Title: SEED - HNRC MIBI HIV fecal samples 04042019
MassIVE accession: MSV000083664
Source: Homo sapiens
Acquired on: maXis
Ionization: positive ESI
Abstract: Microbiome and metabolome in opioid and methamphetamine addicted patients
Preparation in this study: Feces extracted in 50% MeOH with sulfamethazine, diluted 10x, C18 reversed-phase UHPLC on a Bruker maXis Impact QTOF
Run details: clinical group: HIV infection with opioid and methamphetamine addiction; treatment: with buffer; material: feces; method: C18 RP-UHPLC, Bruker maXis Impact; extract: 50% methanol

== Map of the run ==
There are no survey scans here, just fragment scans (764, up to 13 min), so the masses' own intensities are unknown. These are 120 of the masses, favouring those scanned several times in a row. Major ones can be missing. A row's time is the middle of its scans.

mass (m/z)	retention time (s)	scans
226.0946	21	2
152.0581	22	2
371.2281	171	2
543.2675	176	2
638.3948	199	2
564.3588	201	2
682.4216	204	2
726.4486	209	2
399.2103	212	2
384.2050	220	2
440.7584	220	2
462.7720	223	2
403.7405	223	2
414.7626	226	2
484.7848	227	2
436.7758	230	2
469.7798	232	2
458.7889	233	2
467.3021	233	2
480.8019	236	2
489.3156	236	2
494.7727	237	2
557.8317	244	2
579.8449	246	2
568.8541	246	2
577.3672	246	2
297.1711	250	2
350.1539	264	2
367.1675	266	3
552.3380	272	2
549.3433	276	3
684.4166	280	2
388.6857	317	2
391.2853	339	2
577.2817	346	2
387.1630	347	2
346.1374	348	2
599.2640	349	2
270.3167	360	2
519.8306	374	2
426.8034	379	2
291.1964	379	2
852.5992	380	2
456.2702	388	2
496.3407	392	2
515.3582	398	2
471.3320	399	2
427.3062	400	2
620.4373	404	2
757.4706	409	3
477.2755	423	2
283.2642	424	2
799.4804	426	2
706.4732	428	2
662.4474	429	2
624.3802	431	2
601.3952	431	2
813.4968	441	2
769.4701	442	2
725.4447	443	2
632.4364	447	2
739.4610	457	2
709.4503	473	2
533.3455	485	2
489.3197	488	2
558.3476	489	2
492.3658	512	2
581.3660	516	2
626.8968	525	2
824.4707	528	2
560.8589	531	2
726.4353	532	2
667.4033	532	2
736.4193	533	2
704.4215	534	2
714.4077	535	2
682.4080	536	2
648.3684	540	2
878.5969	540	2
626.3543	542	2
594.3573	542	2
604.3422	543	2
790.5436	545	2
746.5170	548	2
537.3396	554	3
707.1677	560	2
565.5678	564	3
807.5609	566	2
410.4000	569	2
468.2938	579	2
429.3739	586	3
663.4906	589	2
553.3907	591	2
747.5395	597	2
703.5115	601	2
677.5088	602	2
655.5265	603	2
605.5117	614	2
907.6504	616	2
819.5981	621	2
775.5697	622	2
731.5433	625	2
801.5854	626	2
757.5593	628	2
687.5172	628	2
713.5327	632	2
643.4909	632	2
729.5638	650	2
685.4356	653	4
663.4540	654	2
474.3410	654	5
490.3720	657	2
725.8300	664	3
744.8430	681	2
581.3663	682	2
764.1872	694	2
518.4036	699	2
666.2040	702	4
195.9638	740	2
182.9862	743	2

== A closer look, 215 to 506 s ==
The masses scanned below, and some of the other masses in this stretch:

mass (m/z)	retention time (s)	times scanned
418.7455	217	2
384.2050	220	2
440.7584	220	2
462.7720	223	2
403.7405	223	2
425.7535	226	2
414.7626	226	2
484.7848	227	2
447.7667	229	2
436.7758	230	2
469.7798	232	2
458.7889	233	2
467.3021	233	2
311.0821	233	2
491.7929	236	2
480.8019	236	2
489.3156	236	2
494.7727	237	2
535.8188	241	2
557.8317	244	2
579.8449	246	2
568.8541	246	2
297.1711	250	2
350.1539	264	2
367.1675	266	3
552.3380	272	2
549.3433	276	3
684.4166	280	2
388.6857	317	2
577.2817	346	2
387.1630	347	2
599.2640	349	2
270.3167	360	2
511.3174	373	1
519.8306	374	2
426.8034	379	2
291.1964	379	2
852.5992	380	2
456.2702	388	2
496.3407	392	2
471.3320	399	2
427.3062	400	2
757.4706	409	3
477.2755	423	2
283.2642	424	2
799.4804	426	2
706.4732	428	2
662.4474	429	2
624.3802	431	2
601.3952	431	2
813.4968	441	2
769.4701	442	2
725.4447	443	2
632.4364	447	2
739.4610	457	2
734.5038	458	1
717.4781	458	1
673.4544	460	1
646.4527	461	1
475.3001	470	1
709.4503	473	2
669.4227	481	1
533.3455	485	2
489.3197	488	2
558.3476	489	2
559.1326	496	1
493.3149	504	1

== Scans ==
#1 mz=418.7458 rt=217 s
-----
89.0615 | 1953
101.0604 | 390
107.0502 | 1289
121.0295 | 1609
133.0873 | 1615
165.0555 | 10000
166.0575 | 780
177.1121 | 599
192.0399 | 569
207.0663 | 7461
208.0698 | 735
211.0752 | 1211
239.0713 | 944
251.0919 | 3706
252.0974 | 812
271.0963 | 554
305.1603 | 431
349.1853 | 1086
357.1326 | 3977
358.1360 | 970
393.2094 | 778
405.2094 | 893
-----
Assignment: Low-mass fragments fit 107.0502 C7H7O+.

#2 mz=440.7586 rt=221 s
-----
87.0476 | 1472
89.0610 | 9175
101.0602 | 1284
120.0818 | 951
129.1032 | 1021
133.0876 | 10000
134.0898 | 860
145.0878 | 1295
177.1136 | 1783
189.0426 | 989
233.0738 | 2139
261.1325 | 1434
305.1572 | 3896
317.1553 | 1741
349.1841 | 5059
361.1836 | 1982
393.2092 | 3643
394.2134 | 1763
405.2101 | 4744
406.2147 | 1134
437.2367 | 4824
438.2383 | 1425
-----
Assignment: Low-mass fragments fit 129.1032 C6H13N2O+, 120.0818 C8H10N+, 101.0602 C5H9O2+, 89.0610 C4H9O2+. Possible markers: 89.0610 (polyethylene glycol unit).

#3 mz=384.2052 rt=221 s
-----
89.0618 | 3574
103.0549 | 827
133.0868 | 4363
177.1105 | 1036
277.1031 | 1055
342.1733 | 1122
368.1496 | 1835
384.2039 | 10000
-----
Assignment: Low-mass fragments fit 103.0549 C8H7+.

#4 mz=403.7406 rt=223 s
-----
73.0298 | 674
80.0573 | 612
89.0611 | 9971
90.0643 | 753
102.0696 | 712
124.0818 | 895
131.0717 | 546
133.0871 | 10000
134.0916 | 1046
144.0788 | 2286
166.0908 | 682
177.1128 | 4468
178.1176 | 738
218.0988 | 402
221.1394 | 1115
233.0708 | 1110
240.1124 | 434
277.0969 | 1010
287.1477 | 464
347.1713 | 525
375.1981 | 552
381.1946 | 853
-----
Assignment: Low-mass fragments fit 131.0717 C6H11O3+.

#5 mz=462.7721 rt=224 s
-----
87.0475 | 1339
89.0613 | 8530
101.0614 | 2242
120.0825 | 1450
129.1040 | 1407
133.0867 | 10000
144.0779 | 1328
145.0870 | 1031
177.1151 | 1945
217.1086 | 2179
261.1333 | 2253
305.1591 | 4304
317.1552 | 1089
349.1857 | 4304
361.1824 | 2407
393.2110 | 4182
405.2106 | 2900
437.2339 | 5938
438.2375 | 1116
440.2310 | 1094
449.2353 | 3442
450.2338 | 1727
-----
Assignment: Low-mass fragments fit 145.0870 C7H13O3+, 144.0779 C5H10N3O2+.

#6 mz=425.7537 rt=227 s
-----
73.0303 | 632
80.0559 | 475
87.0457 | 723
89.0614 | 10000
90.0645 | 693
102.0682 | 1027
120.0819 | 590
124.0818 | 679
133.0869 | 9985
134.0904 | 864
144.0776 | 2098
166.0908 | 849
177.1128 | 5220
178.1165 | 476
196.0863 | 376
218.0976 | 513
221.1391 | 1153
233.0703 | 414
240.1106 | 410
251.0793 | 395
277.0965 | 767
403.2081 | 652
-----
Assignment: Low-mass fragments fit 144.0776 C5H10N3O2+, 120.0819 C8H10N+.

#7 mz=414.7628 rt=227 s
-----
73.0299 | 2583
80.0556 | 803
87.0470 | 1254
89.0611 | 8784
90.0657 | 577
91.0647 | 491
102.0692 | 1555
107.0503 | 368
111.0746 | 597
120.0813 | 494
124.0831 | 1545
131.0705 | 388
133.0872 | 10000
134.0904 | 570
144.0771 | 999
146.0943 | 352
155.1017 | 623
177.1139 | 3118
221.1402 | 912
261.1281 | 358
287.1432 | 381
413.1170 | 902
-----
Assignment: Low-mass fragments fit 144.0771 C5H10N3O2+.

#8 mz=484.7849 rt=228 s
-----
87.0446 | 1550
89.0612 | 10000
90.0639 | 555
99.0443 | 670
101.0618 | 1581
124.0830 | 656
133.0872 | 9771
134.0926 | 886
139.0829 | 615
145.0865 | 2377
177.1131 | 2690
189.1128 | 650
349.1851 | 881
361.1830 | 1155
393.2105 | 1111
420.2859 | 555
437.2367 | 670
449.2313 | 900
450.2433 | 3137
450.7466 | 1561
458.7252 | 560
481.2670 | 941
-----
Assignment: Low-mass fragments fit 87.0446 C4H7O2+.

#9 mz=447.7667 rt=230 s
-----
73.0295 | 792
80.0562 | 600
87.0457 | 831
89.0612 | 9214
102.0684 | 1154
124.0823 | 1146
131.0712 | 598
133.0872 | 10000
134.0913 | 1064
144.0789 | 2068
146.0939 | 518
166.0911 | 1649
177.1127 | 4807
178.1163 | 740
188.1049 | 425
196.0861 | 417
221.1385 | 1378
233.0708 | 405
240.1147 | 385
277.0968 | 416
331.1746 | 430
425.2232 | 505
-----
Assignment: Low-mass fragments fit 131.0712 C6H11O3+, 73.0295 C3H5O2+.

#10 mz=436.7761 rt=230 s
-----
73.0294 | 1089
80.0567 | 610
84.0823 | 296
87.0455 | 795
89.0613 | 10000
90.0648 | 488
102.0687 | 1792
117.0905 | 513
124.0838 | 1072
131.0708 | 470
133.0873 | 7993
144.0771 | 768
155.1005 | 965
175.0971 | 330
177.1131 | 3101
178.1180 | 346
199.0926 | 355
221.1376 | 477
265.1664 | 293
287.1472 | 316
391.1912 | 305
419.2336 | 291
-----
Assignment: Low-mass fragments fit 144.0771 C5H10N3O2+, 73.0294 C3H5O2+.

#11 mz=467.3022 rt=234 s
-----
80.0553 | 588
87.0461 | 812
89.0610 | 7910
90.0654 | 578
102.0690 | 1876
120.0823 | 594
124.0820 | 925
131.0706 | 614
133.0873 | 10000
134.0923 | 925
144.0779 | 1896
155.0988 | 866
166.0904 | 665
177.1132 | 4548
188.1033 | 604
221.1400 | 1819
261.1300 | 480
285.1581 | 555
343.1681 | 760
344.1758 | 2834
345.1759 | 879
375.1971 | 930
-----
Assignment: Low-mass fragments fit 144.0779 C5H10N3O2+.

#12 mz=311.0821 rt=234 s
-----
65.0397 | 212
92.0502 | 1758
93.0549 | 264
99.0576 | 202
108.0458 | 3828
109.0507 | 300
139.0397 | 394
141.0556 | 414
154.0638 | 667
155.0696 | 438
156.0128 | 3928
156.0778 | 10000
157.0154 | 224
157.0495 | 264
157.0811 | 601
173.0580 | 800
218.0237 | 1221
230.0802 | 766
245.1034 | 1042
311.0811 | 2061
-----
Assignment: Likely Sulfadimethoxine, COc1cc(NS(=O)(=O)c2ccc(N)cc2)nc(OC)n1 (C12H14N4O4S, [M+H]+). Estimated probability 0.79. Likely class: Benzene and substituted derivatives.
Chance of each structure for C12H14N4O4S [M+H]+: Sulfadimethoxine, COc1cc(NS(=O)(=O)c2ccc(N)cc2)nc(OC)n1 (79%) | sulphamoprine, COc1cc(OC)nc(NS(=O)(=O)c2ccc(N)cc2)n1 (9%) | Sulfadoxine, COc1ncnc(NS(=O)(=O)c2ccc(N)cc2)c1OC (5%) | none of these (7%)
Peak formulas, by exact mass: 311.0811 = C12H15N4O4S+ (precursor) | 218.0237 = C6H8N3O4S+ (piece *S(=O)(=O)Nc1cc(OC)nc(OC)n1) | 156.0778 = C6H10N3O2+ (piece *Nc1cc(OC)nc(OC)n1) | 156.0128 = C6H6NO2S+ (piece *S(=O)(=O)c1ccc(N)cc1) | 141.0556 = C7H9O3+ (loss of C5H6N4OS) | 108.0458 = C6H6NO+ | 92.0502 = C6H6N+ (piece *c1ccc(N)cc1)

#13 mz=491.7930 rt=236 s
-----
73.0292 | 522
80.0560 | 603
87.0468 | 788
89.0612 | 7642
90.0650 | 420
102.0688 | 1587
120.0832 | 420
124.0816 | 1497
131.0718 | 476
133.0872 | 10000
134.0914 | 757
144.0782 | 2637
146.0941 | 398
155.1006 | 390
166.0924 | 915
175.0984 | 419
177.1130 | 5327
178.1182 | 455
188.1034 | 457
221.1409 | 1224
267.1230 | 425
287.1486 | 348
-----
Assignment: Low-mass fragments fit 73.0292 C3H5O2+.

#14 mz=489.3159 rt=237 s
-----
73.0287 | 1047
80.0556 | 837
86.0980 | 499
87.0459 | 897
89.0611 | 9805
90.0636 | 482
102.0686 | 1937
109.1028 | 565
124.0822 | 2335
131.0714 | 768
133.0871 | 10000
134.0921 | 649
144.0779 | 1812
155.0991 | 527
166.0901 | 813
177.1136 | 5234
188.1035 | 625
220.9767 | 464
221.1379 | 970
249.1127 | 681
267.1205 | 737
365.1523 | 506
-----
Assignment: Low-mass fragments fit 144.0779 C5H10N3O2+, 131.0714 C6H11O3+, 73.0287 C3H5O2+.

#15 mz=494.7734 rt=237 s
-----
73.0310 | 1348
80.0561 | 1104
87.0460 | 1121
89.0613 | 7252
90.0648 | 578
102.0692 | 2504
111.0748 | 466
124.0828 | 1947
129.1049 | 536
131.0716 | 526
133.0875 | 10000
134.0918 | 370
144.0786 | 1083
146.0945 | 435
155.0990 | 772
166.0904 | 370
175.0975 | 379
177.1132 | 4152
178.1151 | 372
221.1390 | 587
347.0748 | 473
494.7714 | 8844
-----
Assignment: Low-mass fragments fit 131.0716 C6H11O3+.

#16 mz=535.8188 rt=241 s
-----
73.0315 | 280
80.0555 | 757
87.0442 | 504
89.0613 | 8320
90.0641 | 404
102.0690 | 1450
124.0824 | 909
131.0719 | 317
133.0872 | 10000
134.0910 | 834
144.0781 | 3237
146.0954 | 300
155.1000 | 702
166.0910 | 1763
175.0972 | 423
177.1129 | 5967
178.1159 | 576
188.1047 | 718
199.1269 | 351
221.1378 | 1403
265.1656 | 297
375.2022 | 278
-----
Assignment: Low-mass fragments fit 87.0442 C4H7O2+.

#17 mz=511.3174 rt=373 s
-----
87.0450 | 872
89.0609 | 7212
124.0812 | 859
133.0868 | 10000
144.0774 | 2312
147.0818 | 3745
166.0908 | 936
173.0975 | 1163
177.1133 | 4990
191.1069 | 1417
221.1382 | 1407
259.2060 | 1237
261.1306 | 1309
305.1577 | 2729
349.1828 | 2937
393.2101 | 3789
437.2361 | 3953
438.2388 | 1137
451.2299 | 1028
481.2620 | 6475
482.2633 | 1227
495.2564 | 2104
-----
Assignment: Low-mass fragments fit 144.0774 C5H10N3O2+, 89.0609 C4H9O2+, 87.0450 C4H7O2+. Possible markers: 89.0609 (polyethylene glycol unit).

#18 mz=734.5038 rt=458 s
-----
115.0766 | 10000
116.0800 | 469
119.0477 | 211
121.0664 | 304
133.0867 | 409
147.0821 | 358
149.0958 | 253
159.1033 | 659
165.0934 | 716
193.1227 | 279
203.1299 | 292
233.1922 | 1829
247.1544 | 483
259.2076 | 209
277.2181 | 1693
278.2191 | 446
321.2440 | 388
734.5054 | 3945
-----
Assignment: [M+NH4]+ of C38H68O12; best candidate, uncertain: CCCCCCCCc1ccc(OCCOCCOCCOCCOCCOCCOCCOCCOCCOCCOC(=O)CCC)cc1. Estimated probability 0.60. Likely class: Phenol ethers.
Chance of each structure: CCCCCCCCc1ccc(OCCOCCOCCOCCOCCOCCOCCOCCOCCOCCOC(=O)CCC)cc1 as [M+NH4]+ (60%) | C=COCCOCCOCCOCCOCCOCCOCCOCCOCCOCCOCCOc1ccc(CCCCCCCC)cc1 as [M+NH4]+ (5%) | CCCCCCCCc1ccc(OCCOCCOCCOCCOCCOCCOCCOCCOCCOCCOCCOCCN)cc1 as [M+H]+ (4%) | CCCC(=O)OCCOCCOCCOCCOCCOCCOCCOCCOCCOCCOc1ccc(C(C)(C)CC(C)(C)C)cc1 as [M+NH4]+ (in silico) (3%) | none of these (28%)
Peak formulas, by exact mass: 734.5054 = C38H72NO12+ (precursor) | 277.2181 = C18H29O2+ | 233.1922 = C16H25O+ | 159.1033 = C8H15O3+ | 115.0766 = C6H11O2+

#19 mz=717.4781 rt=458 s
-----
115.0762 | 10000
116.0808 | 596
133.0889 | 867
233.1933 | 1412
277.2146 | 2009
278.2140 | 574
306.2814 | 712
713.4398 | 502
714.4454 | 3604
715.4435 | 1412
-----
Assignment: Comes out with scan 18, and together they fit one molecule, C38H68O12, as [M+NH4]+ there and [M+H]+ here. That would make the ion C38H69O12+.
Peak formulas, by exact mass: 115.0762 = C6H11O2+

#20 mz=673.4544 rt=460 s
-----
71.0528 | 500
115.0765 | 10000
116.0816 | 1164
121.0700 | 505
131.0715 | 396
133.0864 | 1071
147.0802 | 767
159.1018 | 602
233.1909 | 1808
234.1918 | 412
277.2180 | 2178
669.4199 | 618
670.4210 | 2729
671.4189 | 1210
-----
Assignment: Tentative composition C36H65O11+. Estimated probability 0.77.
Chance of each structure for C36H64O11 [M+H]+: CCCCCCCCc1ccc(OCCOCCOCCOCCOCCOCCOCCOCCOCCOC(=O)CCC)cc1 (8%) | CCCCCCCCc1ccc(OCCOCCOCCOCCOCCOCCOCCOCCOCC(=O)OC(C)(C)C)cc1 (4%) | none of these (88%)
Peak formulas, by exact mass: 277.2180 = C18H29O2+ | 233.1909 = C16H25O+ | 159.1018 = C8H15O3+ | 115.0765 = C6H11O2+

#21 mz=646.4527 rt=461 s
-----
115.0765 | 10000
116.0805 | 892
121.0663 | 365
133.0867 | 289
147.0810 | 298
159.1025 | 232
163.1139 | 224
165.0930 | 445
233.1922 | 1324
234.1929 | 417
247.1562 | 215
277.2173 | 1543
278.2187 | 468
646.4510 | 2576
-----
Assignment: [M+NH4]+ of C34H60O10; best candidate, uncertain: CCCCCCCCc1ccc(OCCOCCOCCOCCOCCOCCOCCOCCOC(=O)CCC)cc1. Estimated probability 0.69. Likely class: Benzene and substituted derivatives.
Chance of each structure: CCCCCCCCc1ccc(OCCOCCOCCOCCOCCOCCOCCOCCOC(=O)CCC)cc1 as [M+NH4]+ (69%) | CCCCCCCCc1ccc(OCCOCCOCCOCCOCCOCCOCCOCCOCCOCCN)cc1 as [M+H]+ (5%) | C=COCCOCCOCCOCCOCCOCCOCCOCCOCCOc1ccc(CCCCCCCC)cc1 as [M+NH4]+ (5%) | none of these (21%)
Peak formulas, by exact mass: 646.4510 = C34H64NO10+ (precursor) | 277.2173 = C18H29O2+ | 233.1922 = C16H25O+ | 165.0930 = C10H13O2+ | 115.0765 = C6H11O2+

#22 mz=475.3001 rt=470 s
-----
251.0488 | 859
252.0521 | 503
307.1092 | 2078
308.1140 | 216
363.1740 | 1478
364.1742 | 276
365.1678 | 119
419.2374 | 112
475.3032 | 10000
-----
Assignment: Likely formula C28H43O4P ([M+H]+, ion C28H44O4P+).

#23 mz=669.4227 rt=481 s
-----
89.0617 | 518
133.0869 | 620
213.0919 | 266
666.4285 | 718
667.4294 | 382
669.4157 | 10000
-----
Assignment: Tentative composition C36H62NO8S+. What was isolated is the M+1 isotope of that ion.

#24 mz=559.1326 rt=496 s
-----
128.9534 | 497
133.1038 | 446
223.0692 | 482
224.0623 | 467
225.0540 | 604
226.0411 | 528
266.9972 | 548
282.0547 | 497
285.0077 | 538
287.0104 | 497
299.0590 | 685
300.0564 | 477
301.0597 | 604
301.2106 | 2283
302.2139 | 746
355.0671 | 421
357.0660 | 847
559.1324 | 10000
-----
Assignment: Reads as siloxane background ion. This scan alone may not settle the call. Estimated probability 0.93.

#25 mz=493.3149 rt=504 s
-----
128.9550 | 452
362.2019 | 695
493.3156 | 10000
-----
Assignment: Tentative composition C26H46NaO7+. Another ion of the same compound would help confirm this.

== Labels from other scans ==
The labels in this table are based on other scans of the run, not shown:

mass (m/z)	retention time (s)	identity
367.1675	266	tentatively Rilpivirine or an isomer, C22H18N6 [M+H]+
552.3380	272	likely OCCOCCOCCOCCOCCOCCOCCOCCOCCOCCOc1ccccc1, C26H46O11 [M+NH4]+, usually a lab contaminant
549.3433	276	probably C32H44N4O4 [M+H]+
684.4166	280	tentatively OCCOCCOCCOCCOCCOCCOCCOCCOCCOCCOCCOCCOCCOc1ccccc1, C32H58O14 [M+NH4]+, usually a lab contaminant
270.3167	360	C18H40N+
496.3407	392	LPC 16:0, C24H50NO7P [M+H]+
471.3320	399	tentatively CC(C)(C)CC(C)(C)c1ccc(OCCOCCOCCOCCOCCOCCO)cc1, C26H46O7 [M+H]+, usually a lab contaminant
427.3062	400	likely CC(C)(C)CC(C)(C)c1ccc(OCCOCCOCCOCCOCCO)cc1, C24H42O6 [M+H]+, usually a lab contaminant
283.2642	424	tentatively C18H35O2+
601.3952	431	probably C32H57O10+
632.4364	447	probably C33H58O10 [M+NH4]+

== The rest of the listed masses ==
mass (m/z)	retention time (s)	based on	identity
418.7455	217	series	probably a PEG-type polymer or detergent, in a series 44.026 Da apart in neutral mass
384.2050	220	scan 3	unlabelled
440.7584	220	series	probably a PEG-type polymer or detergent, in a series 44.026 Da apart in neutral mass
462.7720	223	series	probably a PEG-type polymer or detergent, in a series 44.026 Da apart in neutral mass
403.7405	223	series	probably a PEG-type polymer or detergent, in a series 44.026 Da apart in neutral mass
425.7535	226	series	probably a PEG-type polymer or detergent, in a series 44.026 Da apart in neutral mass
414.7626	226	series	probably a PEG-type polymer or detergent, in a series 44.026 Da apart in neutral mass
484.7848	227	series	probably a PEG-type polymer or detergent, in a series 44.026 Da apart in neutral mass
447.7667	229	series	probably a PEG-type polymer or detergent, in a series 44.026 Da apart in neutral mass
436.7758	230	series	probably a PEG-type polymer or detergent, in a series 44.026 Da apart in neutral mass
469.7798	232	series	probably a PEG-type polymer or detergent, in a series 44.026 Da apart in neutral mass
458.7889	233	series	probably a PEG-type polymer or detergent, in a series 44.026 Da apart in neutral mass
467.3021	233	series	probably a PEG-type polymer or detergent, in a series 44.026 Da apart in neutral mass
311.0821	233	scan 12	likely Sulfadimethoxine, C12H14N4O4S [M+H]+, often an added standard
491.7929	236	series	probably a PEG-type polymer or detergent, in a series 44.026 Da apart in neutral mass
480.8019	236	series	probably a PEG-type polymer or detergent, in a series 44.026 Da apart in neutral mass
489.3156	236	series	probably a PEG-type polymer or detergent, in a series 44.026 Da apart in neutral mass
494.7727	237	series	probably a PEG-type polymer or detergent, in a series 44.026 Da apart in neutral mass
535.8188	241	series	probably a PEG-type polymer or detergent, in a series 44.026 Da apart in neutral mass
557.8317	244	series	probably a PEG-type polymer or detergent, in a series 44.026 Da apart in neutral mass
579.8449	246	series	probably a PEG-type polymer or detergent, in a series 44.026 Da apart in neutral mass
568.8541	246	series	probably a PEG-type polymer or detergent, in a series 44.026 Da apart in neutral mass
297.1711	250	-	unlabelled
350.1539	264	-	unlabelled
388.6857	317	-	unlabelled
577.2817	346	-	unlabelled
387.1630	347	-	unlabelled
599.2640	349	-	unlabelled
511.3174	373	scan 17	unlabelled
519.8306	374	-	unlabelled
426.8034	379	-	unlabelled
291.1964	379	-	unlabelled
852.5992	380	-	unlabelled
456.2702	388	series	probably a PEG-type polymer or detergent, in a series 44.026 Da apart in neutral mass
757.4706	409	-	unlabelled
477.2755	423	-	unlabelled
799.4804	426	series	probably a PEG-type polymer or detergent, in a series 44.026 Da apart in neutral mass
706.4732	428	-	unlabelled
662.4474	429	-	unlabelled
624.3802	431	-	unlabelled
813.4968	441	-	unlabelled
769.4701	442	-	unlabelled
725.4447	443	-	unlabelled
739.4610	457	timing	probably [M+Na]+ of the molecule that gives 734.5038 (C38H68O12), usually a lab contaminant
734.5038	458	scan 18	tentatively CCCCCCCCc1ccc(OCCOCCOCCOCCOCCOCCOCCOCCOCCOCCOC(=O)CCC)cc1, C38H68O12 [M+NH4]+, usually a lab contaminant
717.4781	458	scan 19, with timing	probably [M+H]+ of the molecule that gives 734.5038 (C38H68O12), usually a lab contaminant
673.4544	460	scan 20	tentatively C36H65O11+
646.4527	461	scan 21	tentatively CCCCCCCCc1ccc(OCCOCCOCCOCCOCCOCCOCCOCCOC(=O)CCC)cc1, C34H60O10 [M+NH4]+, usually a lab contaminant
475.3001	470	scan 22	probably C28H43O4P [M+H]+
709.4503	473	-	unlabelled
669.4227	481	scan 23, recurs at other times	perhaps an isotope peak of C36H62NO8S+ (perhaps background, or a peak's tail)
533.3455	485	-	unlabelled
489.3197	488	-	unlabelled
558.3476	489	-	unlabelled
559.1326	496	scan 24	probably a siloxane background ion
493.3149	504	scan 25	tentatively C26H46NaO7+

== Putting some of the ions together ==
- At 458 s, 3 masses probably come from one molecule, tentatively CCCCCCCCc1ccc(OCCOCCOCCOCCOCCOCCOCCOCCOCCOCCOC(=O)CCC)cc1 (C38H68O12), usually a lab contaminant: 734.5038 [M+NH4]+, 717.4781 [M+H]+ and 739.4610 [M+Na]+.